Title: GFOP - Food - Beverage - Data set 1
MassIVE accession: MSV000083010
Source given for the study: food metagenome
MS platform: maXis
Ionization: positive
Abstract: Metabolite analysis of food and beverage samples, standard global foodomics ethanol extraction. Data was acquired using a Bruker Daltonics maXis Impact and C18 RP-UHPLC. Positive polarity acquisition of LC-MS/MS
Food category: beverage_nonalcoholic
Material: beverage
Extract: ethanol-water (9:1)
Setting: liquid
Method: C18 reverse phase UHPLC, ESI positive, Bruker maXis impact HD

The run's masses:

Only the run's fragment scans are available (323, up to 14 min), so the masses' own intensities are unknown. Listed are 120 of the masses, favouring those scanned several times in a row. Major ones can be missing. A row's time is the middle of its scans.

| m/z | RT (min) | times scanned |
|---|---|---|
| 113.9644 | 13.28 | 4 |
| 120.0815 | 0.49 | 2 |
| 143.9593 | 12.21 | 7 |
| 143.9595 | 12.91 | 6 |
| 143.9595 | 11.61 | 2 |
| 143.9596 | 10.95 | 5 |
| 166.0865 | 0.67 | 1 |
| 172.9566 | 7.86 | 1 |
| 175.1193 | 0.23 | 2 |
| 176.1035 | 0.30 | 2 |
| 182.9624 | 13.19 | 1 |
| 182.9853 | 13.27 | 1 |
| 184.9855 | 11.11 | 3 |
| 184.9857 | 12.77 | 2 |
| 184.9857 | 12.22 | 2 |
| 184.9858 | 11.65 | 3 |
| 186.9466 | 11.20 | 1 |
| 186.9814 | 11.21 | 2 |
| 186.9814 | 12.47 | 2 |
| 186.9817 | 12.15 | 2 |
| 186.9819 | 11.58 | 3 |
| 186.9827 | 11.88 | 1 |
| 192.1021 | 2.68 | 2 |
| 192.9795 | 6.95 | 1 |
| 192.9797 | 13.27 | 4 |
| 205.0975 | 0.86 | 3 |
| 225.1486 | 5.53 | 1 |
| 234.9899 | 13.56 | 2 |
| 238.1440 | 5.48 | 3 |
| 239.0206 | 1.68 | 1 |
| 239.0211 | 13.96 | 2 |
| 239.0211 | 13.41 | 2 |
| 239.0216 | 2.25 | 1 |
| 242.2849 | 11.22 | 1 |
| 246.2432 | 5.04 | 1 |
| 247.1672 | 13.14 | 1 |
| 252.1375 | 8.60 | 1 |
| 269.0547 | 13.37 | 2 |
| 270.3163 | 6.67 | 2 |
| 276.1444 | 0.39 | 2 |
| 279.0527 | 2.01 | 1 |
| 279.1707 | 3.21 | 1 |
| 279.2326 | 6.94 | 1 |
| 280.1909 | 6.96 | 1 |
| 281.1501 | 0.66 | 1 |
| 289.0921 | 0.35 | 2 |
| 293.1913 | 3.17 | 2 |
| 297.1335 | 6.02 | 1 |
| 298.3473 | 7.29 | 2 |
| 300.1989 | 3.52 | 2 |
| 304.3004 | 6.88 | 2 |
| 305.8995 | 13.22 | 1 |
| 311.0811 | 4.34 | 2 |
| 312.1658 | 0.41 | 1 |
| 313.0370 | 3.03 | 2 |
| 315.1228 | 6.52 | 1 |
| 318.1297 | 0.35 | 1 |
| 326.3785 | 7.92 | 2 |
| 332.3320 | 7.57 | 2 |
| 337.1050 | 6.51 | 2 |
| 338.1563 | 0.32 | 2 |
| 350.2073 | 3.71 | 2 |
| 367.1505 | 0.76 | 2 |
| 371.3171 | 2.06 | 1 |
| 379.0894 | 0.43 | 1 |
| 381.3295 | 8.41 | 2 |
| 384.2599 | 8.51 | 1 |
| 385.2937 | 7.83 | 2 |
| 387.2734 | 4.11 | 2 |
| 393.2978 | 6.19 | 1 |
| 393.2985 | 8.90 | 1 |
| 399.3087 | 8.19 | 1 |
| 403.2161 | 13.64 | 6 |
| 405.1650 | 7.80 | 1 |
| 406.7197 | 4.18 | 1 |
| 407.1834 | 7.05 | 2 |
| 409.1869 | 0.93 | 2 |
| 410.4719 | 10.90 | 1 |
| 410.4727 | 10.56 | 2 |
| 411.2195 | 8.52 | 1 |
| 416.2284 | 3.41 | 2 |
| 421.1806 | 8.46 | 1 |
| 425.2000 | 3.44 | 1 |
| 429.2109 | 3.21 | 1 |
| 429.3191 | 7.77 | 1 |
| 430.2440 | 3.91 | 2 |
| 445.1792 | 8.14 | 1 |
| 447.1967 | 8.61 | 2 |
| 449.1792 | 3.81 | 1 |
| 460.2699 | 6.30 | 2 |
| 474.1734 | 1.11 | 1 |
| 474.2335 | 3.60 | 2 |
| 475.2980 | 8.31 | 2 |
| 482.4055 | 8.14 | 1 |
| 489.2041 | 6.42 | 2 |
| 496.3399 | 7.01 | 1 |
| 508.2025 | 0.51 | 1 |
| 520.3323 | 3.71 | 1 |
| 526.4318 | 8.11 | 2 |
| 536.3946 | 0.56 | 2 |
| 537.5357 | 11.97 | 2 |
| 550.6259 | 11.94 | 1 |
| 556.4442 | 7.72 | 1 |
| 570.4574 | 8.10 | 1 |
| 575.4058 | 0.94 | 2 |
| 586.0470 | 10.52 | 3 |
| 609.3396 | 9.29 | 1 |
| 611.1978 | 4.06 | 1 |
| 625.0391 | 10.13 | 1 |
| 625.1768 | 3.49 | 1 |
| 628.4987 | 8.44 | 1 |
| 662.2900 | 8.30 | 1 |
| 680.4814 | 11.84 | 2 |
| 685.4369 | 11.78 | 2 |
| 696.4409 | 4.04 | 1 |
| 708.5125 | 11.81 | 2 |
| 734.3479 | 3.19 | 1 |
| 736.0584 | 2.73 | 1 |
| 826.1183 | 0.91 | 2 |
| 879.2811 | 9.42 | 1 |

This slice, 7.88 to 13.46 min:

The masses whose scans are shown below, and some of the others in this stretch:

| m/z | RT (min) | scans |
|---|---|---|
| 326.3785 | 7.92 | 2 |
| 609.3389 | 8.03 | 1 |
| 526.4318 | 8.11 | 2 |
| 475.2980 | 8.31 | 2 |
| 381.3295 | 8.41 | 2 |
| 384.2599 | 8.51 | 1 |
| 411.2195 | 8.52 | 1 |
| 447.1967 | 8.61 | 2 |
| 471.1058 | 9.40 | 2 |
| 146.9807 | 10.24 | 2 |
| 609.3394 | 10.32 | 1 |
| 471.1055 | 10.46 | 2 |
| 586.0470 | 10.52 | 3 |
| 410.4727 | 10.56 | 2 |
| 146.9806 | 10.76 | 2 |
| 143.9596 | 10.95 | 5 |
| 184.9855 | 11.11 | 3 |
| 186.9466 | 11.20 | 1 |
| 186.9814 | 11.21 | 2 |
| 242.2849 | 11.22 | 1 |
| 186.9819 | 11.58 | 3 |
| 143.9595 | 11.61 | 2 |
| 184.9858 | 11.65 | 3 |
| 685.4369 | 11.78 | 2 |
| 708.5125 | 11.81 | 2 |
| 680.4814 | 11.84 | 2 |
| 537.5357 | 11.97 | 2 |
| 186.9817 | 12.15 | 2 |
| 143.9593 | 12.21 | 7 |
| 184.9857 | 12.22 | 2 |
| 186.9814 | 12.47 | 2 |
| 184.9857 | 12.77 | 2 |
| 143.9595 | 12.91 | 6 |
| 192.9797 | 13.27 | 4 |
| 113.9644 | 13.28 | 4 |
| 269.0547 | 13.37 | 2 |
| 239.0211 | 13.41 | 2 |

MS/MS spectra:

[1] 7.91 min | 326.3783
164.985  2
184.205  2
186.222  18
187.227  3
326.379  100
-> Composition C22H48N+; not identified further. Class: Organonitrogen compounds. A better scan would help confirm this.
Assigned peaks:
186.222: C12H28N+ loss of C10H20
326.379: C22H48N+ (precursor)

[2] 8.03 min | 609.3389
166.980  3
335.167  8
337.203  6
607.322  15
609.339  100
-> Best ion formula, uncertain: C34H50NaO8+. This ion alone may not settle the call.
Assigned peaks:
335.167: C22H23O3+
337.203: C19H29O5+
609.339: C34H50NaO8+ (precursor)

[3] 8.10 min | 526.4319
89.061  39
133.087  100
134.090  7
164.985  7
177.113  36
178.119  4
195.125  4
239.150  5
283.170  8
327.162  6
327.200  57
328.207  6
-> Composition C27H60NO8+; not identified further. A better scan would help confirm this.

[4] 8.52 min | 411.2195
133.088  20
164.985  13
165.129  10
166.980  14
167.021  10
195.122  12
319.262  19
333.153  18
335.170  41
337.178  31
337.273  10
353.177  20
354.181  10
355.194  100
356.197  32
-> Best ion formula, uncertain: C23H28FN4O2+.
Assigned peaks:
333.153: C20H18FN4+
337.178: C20H23N3O2+•
353.177: C20H22FN4O+ loss of C3H6O

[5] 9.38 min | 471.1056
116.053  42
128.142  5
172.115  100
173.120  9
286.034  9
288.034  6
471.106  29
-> Probably not a sample metabolite as such: aluminium adduct ion, AlC17H25O12Na+.

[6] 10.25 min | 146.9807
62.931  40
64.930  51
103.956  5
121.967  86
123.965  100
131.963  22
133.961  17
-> Likely inorganic or metal-containing ion.

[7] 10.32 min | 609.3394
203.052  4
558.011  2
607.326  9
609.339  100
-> Best ion formula, uncertain: C34H50NaO8+.

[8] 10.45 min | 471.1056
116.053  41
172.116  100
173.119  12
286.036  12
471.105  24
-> Probably not a sample metabolite as such: aluminium adduct ion, AlC17H25O12Na+.

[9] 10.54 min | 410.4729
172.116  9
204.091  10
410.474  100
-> Best ion formula, uncertain: C28H60N+.

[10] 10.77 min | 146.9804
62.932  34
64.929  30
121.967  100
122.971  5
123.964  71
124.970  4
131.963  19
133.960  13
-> Likely inorganic or metal-containing ion.

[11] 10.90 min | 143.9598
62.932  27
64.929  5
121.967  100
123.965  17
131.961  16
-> Likely inorganic or metal-containing ion.

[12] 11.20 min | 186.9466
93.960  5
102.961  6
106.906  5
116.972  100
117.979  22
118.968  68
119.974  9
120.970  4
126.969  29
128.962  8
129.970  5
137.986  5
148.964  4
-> Likely inorganic or metal-containing ion.

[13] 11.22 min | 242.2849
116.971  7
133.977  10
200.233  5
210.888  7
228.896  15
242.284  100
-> Composition C16H36N+; not identified further.

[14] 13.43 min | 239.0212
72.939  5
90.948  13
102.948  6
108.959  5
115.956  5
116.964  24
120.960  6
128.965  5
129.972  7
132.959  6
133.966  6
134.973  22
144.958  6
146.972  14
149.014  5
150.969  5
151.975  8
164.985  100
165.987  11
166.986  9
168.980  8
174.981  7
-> Likely inorganic or metal-containing ion.

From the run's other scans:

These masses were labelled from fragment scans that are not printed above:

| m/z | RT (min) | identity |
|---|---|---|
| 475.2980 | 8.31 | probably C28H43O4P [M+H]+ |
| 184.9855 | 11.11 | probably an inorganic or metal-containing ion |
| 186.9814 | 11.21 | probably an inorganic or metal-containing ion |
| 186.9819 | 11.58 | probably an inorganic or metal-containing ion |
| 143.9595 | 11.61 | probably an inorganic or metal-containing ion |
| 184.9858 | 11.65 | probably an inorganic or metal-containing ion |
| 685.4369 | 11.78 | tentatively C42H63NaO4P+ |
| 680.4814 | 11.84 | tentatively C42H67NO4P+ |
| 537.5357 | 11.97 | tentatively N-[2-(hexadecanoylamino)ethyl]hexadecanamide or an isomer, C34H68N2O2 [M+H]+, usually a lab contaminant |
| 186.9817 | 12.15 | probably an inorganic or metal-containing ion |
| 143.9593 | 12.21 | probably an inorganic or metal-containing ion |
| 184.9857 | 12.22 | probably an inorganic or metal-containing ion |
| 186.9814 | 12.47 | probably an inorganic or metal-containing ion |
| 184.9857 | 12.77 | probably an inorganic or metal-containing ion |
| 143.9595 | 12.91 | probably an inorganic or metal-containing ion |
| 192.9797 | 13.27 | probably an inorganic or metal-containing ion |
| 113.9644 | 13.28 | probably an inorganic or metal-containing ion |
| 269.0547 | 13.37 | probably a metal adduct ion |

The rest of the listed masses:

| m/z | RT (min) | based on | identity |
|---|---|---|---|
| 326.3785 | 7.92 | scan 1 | probably C22H48N+ |
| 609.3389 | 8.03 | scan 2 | tentatively C34H50NaO8+ |
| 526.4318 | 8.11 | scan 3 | probably C27H60NO8+ |
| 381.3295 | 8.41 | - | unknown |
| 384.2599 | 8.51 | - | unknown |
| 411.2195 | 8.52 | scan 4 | tentatively C23H28FN4O2+ |
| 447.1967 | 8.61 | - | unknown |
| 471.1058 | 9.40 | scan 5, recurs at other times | probably an aluminium adduct ion (perhaps background, or a peak's tail) |
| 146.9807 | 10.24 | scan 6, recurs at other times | probably an inorganic or metal-containing ion (perhaps background, or a peak's tail) |
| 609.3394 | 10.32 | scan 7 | tentatively C34H50NaO8+ |
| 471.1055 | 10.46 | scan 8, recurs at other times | probably an aluminium adduct ion (perhaps background, or a peak's tail) |
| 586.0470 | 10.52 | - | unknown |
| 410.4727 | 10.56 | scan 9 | tentatively C28H60N+ |
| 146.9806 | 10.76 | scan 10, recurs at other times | probably an inorganic or metal-containing ion (perhaps background, or a peak's tail) |
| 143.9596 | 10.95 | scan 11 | probably an inorganic or metal-containing ion |
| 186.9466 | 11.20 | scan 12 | probably an inorganic or metal-containing ion |
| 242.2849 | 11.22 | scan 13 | probably C16H36N+ |
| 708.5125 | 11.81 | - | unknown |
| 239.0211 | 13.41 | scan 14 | probably an inorganic or metal-containing ion |